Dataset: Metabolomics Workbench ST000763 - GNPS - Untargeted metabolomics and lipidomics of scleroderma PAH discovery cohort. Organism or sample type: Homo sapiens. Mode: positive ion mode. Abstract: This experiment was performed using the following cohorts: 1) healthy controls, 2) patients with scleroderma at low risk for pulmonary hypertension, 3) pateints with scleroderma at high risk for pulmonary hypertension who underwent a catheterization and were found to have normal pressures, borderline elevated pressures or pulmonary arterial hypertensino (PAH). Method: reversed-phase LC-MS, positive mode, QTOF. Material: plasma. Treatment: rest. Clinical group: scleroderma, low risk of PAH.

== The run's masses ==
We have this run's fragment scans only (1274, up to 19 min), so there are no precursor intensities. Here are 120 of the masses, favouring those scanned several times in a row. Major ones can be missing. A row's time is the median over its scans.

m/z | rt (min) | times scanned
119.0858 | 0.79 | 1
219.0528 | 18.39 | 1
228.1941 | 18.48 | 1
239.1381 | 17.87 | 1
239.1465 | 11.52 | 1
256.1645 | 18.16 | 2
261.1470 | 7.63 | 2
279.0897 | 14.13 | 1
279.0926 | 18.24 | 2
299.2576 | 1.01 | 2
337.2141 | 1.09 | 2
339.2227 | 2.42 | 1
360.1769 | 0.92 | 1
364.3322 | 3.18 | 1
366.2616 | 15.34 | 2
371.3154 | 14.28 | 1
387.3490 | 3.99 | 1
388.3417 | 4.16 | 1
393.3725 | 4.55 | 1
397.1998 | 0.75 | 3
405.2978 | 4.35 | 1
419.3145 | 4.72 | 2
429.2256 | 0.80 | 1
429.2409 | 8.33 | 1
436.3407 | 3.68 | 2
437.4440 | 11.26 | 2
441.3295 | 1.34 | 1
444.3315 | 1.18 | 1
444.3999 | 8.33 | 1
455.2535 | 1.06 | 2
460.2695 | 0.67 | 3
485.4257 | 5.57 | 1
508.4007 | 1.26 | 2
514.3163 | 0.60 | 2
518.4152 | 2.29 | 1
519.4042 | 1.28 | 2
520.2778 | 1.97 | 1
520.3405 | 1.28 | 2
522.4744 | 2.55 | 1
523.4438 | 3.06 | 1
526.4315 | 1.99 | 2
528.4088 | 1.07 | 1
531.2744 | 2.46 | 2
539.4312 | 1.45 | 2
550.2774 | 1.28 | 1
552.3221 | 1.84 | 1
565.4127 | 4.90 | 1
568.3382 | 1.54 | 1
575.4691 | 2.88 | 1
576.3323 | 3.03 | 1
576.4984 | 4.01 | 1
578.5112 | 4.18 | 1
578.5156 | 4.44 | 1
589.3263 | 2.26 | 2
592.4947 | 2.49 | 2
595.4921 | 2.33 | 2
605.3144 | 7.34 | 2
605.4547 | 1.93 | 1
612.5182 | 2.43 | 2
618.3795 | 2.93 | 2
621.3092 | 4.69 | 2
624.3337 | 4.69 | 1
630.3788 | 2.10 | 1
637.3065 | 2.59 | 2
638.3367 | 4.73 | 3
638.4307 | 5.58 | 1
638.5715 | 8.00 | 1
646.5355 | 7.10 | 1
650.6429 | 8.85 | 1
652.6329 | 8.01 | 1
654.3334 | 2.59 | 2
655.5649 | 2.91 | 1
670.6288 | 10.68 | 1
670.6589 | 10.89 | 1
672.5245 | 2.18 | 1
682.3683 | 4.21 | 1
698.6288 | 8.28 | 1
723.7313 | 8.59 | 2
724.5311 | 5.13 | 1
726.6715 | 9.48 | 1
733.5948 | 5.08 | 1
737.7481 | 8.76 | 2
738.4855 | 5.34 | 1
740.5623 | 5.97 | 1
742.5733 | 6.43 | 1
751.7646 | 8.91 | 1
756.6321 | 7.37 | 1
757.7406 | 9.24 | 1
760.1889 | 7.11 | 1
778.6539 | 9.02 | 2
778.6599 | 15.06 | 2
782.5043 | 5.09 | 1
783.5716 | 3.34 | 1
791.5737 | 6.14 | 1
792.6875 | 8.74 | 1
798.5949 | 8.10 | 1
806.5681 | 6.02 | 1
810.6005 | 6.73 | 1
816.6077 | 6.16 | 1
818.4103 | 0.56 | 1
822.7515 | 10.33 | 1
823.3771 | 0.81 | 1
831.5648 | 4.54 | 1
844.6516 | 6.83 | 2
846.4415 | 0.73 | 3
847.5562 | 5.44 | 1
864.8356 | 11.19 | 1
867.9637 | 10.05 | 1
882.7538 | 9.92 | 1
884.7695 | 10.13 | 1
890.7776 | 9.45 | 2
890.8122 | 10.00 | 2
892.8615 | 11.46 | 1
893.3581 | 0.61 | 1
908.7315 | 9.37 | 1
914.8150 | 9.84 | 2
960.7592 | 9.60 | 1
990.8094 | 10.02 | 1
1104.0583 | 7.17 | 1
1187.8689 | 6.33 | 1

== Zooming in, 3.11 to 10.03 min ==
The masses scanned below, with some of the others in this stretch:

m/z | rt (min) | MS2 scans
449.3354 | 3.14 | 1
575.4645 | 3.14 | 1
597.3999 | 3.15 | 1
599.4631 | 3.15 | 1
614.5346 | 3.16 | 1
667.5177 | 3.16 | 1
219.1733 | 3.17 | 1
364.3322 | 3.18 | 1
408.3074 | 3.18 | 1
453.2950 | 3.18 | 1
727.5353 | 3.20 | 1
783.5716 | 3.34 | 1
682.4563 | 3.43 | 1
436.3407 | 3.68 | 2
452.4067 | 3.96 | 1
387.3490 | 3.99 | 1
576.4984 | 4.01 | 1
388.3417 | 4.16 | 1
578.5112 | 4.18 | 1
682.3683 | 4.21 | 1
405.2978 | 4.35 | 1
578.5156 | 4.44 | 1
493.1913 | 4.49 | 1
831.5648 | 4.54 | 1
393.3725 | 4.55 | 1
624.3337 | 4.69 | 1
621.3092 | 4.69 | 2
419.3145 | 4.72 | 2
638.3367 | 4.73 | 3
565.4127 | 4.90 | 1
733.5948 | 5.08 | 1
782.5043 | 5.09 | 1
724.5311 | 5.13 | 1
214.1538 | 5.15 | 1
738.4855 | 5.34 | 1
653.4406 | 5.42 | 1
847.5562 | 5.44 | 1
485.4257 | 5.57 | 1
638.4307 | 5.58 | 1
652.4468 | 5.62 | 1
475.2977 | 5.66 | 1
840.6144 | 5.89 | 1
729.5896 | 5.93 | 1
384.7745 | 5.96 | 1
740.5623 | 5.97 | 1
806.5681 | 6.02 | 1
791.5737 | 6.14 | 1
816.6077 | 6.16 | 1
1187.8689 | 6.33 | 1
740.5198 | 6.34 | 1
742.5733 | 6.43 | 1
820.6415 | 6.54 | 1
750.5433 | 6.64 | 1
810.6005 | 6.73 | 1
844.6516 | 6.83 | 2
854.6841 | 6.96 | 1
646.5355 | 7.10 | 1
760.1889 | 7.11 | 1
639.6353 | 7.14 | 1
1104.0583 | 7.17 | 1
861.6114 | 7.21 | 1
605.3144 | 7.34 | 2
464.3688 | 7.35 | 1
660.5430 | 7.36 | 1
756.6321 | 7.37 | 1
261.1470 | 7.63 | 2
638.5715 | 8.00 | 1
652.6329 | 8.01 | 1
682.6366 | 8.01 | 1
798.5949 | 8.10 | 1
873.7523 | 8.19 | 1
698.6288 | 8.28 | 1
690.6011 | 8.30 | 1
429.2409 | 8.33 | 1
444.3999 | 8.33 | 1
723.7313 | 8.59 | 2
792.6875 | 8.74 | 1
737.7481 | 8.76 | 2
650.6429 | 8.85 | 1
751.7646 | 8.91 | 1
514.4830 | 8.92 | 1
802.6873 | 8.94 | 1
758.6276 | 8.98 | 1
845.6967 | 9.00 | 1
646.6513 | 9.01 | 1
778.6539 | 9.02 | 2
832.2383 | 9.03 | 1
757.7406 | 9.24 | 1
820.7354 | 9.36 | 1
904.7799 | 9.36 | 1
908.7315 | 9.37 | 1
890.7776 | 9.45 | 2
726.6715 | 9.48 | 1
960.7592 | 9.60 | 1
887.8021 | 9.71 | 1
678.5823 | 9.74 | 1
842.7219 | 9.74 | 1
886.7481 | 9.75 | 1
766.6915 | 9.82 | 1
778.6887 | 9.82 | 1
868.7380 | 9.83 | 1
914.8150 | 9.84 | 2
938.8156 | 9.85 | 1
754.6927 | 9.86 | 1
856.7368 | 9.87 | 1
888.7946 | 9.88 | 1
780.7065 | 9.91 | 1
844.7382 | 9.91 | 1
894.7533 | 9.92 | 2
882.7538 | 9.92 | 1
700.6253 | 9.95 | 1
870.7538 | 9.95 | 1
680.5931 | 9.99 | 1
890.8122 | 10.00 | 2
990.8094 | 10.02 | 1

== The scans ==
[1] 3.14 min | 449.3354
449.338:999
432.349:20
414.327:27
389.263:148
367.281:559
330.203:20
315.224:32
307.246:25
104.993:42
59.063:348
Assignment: Composition C26H45N2O4+; not identified further. This ion alone may not settle the call.

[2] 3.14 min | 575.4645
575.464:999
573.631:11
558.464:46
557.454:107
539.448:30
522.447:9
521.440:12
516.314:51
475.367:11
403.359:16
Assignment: Neutral losses: H2O to 557.454. Best ion formula, uncertain: C36H63O5+. Estimated probability 0.88.

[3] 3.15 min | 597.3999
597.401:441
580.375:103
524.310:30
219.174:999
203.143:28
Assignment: Neutral losses: NH3 to 580.375. Formula candidates: C34H53N4O5+ 0.37.

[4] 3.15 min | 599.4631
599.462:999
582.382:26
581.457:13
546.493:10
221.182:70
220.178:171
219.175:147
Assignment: Best ion formula, uncertain: C36H64NaO5+. This ion alone may not settle the call.

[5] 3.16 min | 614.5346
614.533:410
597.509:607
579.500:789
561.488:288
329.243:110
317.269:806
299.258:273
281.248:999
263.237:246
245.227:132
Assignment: Neutral losses: NH3 to 597.509, H2O + NH3 to 579.500. Likely formula C36H68O6 ([M+NH4]+, ion C36H72NO6+). Estimated probability 0.90.

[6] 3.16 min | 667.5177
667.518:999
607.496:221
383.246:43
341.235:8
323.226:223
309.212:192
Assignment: Neutral losses: C2H4O2 to 607.496. Formula candidates: C36H77O6P2+ 0.21.

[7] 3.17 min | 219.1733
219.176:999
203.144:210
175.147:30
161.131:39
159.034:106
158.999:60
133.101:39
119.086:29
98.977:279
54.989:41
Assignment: Fragments with one fitting formula: 133.101 C10H13+, 119.086 C9H11+.

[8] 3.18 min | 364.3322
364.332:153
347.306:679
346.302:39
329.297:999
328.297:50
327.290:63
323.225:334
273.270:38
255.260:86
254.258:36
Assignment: Neutral losses: NH3 to 347.306, H2O + NH3 to 329.297.

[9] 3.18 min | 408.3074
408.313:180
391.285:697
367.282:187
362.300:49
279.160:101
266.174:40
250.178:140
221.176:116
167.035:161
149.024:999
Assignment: Likely formula C24H38O4 ([M+NH4]+, ion C24H42NO4+). Estimated probability 0.87. Likely class: Benzene and substituted derivatives.

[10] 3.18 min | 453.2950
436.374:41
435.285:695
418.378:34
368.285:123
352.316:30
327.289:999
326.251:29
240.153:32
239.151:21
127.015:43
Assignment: Neutral losses: H2O to 435.285. Likely formula C22H45O7P ([M+H]+, ion C22H46O7P+). Estimated probability 0.82.
Candidates for C22H45O7P [M+H]+, with the chance of each: CCCCCCCCCCCCCCCCC(=O)OCC(O)COP(=O)(OC)OC (in silico) (0.15); something else (0.85)

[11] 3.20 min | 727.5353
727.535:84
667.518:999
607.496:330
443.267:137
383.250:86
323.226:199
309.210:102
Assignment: Neutral losses: C2H4O2 to 667.518. Formula candidates: C40H76N2O7P+ 0.17.

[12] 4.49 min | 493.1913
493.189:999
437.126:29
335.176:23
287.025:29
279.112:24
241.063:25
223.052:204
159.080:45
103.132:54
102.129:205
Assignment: Likely formula C25H34O6P2 ([M+H]+, ion C25H35O6P2+). Estimated probability 0.82. Likely class: Benzene and substituted derivatives.
Candidates for C25H34O6P2 [M+H]+, with the chance of each: CC(C)(C)c1ccccc1OP1OCC2(CO1)COP(Oc1ccccc1C(C)(C)C)OC2 (0.23); CC(C)(C)c1ccc(OP2OCC3(COP(Oc4ccccc4)OC3)CO2)c(C(C)(C)C)c1 (in silico) (0.13); something else (0.64)

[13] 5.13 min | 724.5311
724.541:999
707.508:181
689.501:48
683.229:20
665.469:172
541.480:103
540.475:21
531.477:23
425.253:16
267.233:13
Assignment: Neutral losses: NH3 to 707.508.

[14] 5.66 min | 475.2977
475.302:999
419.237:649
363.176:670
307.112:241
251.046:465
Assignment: Neutral losses: C4H8 to 419.237. Likely formula C28H43O4P ([M+H]+, ion C28H44O4P+). Estimated probability 0.99. Likely class: Organic phosphoric acids and derivatives.
Candidates for C28H43O4P [M+H]+, with the chance of each: bis(2,4-ditert-butylphenyl) hydrogen phosphate, CC(C)(C)c1ccc(OP(=O)(O)Oc2ccc(C(C)(C)C)cc2C(C)(C)C)c(C(C)(C)C)c1 (0.36); something else (0.64)

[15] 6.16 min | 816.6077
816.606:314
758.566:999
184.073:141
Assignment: Best ion formula, uncertain: C45H87NO9P+. This ion alone may not settle the call. Estimated probability 0.53.

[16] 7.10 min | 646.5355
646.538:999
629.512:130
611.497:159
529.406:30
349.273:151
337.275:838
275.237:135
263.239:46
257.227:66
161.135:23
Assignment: Neutral losses: NH3 to 629.512. Best ion formula, uncertain: C40H72NO5+.

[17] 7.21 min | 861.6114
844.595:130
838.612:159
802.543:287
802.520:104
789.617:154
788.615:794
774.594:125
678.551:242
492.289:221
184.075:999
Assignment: Neutral losses: C3H9N to 802.543. Tentatively the lipid PE 44:8 (C49H82NO8P, [M+NH4]+). Estimated probability 0.56.

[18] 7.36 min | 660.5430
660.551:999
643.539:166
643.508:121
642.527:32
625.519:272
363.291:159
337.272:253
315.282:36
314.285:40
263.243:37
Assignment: Best ion formula, uncertain: C41H72NO5+. The selected precursor is its M+2 isotope peak.

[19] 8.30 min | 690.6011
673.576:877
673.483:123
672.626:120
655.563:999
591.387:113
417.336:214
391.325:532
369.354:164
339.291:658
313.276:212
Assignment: [M+NH4]+ of DG 40:4, C43H76O5 (rule-based lipid annotation).

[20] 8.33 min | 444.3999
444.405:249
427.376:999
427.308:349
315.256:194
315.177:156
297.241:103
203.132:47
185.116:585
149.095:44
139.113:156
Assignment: Neutral losses: NH3 to 427.376. Fragments with one fitting formula: 139.113 C9H15O+.

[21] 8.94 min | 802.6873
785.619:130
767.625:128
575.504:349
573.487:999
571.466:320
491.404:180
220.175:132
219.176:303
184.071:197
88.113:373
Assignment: Best ion formula, uncertain: C50H92NO6+. Estimated probability 0.76.

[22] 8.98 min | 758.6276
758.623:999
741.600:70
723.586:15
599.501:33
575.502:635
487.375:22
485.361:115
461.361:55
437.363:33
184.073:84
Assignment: Formula candidates: C47H84NO6+ 0.86; C42H84N3O8+ 0.11. The first would be C47H80O6 as [M+NH4]+. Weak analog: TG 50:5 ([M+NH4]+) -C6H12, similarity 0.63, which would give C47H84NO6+.

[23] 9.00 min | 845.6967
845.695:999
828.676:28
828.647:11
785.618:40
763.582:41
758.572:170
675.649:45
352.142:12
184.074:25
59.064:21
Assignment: Neutral losses: NH3 to 828.676.

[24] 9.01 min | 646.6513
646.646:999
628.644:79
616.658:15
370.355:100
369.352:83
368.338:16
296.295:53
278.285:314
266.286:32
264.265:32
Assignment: Likely formula C43H85NO3 ([M+H-H2O]+, ion C43H84NO2+). Estimated probability 0.96.

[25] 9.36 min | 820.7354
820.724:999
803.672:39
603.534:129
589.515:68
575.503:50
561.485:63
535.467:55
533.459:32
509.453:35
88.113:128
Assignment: Composition C51H98NO6+; not identified further. Estimated probability 0.93. Likely class: Glycerolipids.

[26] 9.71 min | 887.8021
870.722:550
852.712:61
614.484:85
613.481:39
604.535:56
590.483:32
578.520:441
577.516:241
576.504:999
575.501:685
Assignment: Best ion formula, uncertain: C57H107O6+. Much of the strong signal is not assigned to this ion.

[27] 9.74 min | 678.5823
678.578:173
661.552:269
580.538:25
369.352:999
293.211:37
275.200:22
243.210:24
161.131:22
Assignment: Tentatively the lipid CE 18:4;O (C45H72O3, [M+NH4]+). Estimated probability 0.76.

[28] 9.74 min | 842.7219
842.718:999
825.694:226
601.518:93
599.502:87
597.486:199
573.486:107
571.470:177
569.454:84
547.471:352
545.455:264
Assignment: Lipid: TG 50:5 (C53H92O6, [M+NH4]+). Only the total of carbons and double bonds is known.

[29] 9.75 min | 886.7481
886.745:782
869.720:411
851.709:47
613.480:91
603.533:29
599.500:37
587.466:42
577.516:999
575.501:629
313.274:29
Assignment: Best ion formula, uncertain: C55H100NO7+.

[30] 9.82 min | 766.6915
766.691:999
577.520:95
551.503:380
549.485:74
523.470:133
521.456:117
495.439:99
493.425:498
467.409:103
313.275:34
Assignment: [M+NH4]+ of TG 44:1, C47H88O6 (rule-based lipid annotation). Sum composition; the individual chains are not resolved.

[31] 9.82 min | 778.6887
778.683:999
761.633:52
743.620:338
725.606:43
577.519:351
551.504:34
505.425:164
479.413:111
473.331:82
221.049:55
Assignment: Lipid: TG 45:2 (C48H88O6, [M+NH4]+).

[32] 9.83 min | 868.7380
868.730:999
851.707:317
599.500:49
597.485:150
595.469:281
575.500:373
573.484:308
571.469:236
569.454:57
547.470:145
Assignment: The ion is best explained as C55H98NO6+.

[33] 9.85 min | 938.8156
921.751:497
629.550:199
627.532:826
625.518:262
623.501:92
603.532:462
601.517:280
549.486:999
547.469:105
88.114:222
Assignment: Composition C60H108NO6+; not identified further. Estimated probability 0.98. Likely class: Glycerolipids.

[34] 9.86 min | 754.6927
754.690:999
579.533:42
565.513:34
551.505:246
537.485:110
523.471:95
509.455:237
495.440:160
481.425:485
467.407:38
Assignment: Level 3: TG 43:0 | C46H88O6 | [M+NH4]+.

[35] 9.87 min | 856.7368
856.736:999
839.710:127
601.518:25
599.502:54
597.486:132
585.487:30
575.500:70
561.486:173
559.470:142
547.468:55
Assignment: [M+NH4]+ of TG 51:5, C54H94O6 (rule-based lipid annotation). Only the total of carbons and double bonds is known.

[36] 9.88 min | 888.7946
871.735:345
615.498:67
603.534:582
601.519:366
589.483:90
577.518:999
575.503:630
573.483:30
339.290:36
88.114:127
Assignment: Composition C56H106NO6+; not identified further. Estimated probability 0.91.

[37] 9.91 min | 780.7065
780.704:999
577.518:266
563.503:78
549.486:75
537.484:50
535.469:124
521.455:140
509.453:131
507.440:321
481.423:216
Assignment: Level 3: TG 45:1 | C48H90O6 | [M+NH4]+. Only the total of carbons and double bonds is known.

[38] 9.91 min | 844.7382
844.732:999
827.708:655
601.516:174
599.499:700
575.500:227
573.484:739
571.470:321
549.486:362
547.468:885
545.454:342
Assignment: Level 3: TG 50:4 | C53H94O6 | [M+NH4]+.

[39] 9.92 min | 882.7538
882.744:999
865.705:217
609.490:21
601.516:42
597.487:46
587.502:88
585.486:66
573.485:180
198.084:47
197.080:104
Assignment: Level 3: TG 53:6 | C56H96O6 | [M+NH4]+.

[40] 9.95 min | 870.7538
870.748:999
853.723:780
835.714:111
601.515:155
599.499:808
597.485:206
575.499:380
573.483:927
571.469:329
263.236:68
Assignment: Formula only (level 4): ion C55H100NO6+; adduct uncertain.

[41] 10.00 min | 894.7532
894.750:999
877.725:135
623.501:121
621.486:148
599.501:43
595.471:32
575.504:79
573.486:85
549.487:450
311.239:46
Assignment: triacylglycerol; TG 54:7; C57H96O6; [M+NH4]+.

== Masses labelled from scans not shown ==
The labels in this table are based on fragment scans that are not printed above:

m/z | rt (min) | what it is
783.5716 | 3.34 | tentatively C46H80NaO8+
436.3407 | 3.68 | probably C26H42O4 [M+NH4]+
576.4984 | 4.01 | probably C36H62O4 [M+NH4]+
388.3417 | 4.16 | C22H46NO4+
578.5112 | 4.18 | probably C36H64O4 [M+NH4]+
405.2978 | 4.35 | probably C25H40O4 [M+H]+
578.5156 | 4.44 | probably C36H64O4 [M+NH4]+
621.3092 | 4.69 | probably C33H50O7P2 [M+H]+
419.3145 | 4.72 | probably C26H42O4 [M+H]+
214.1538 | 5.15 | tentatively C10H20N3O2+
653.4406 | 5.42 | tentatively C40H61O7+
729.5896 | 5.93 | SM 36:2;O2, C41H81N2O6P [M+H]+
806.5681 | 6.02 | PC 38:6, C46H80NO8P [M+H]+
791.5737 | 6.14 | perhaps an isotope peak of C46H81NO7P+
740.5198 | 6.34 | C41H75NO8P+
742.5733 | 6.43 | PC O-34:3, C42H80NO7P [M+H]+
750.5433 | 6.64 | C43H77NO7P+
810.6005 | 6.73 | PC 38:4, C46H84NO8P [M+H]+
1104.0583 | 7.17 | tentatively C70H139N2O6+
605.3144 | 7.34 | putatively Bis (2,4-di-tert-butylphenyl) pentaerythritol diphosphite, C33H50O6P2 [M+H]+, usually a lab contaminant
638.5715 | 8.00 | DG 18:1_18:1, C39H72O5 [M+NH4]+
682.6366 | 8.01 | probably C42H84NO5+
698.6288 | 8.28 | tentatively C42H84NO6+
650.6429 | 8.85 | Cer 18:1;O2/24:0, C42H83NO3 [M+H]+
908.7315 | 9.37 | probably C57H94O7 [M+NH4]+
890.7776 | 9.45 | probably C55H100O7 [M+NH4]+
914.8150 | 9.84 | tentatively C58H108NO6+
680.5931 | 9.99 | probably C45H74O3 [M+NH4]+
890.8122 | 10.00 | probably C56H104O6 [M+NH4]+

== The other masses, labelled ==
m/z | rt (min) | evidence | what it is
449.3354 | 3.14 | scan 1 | probably C26H45N2O4+
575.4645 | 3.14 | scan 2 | tentatively C36H63O5+
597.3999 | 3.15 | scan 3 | unlabelled
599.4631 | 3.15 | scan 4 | tentatively C36H64NaO5+
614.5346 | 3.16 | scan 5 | probably C36H68O6 [M+NH4]+
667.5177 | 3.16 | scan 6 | unlabelled
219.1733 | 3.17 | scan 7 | unlabelled
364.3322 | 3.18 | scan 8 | unlabelled
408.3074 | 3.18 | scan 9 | probably C24H38O4 [M+NH4]+
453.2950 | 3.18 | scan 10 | probably C22H45O7P [M+H]+
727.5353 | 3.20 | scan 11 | unlabelled
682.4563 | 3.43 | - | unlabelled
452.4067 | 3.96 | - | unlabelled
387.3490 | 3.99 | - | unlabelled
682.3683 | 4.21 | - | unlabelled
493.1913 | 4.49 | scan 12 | probably C25H34O6P2 [M+H]+
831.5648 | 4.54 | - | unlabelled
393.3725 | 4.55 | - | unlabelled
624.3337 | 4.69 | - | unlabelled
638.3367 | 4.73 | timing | probably [M+NH4]+ of the molecule that gives 621.3092 (C33H50O7P2)
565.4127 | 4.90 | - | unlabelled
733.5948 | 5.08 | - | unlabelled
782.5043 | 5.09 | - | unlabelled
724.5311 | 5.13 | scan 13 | unlabelled
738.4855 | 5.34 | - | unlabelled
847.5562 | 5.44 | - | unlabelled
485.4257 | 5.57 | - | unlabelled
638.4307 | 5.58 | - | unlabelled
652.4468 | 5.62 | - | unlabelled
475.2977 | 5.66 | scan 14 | probably C28H43O4P [M+H]+
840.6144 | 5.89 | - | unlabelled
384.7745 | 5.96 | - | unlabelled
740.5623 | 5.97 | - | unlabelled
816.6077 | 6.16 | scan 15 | tentatively C45H87NO9P+
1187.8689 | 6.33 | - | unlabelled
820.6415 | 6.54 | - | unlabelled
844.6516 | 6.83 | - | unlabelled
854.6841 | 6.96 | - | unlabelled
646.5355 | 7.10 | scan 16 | tentatively C40H72NO5+
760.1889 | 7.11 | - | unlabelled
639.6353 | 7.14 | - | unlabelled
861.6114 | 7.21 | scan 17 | tentatively PE 44:8, C49H82NO8P [M+NH4]+
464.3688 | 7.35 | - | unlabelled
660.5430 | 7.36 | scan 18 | perhaps an isotope peak of C41H72NO5+
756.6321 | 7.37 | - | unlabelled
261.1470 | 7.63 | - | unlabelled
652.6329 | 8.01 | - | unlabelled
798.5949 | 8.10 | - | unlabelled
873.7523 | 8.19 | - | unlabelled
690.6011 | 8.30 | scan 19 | DG 40:4, C43H76O5 [M+NH4]+
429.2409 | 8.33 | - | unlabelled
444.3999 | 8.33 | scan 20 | unlabelled
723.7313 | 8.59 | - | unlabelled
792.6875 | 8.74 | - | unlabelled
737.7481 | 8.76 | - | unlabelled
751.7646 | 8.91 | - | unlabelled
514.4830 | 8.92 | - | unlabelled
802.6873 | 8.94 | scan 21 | tentatively C50H92NO6+
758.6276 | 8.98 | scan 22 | unlabelled
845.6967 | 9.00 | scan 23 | unlabelled
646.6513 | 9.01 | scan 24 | probably C43H85NO3 [M+H-H2O]+
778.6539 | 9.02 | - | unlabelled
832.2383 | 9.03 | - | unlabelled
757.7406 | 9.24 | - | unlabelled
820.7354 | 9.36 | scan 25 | C51H98NO6+
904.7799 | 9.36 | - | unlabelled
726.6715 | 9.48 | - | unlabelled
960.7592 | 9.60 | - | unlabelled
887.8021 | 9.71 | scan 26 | tentatively C57H107O6+ (the spectrum may be mixed)
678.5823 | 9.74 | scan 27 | tentatively CE 18:4;O, C45H72O3 [M+NH4]+
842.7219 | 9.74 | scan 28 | TG 50:5, C53H92O6 [M+NH4]+
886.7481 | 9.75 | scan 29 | tentatively C55H100NO7+
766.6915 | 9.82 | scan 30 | TG 44:1, C47H88O6 [M+NH4]+
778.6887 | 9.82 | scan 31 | TG 45:2, C48H88O6 [M+NH4]+
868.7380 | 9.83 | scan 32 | C55H98NO6+
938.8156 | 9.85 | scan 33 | C60H108NO6+
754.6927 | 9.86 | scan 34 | TG 43:0, C46H88O6 [M+NH4]+
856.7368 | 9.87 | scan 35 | TG 51:5, C54H94O6 [M+NH4]+
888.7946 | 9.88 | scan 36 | C56H106NO6+
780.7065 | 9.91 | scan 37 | TG 45:1, C48H90O6 [M+NH4]+
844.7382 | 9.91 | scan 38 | TG 50:4, C53H94O6 [M+NH4]+
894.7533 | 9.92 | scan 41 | TG 54:7, C57H96O6 [M+NH4]+
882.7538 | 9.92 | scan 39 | TG 53:6, C56H96O6 [M+NH4]+
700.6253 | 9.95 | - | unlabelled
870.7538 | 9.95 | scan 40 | C55H100NO6+
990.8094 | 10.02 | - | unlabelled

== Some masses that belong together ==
- At 4.69 min, 2 masses probably come from one molecule, C33H50O7P2: 621.3092 [M+H]+ and 638.3367 [M+NH4]+.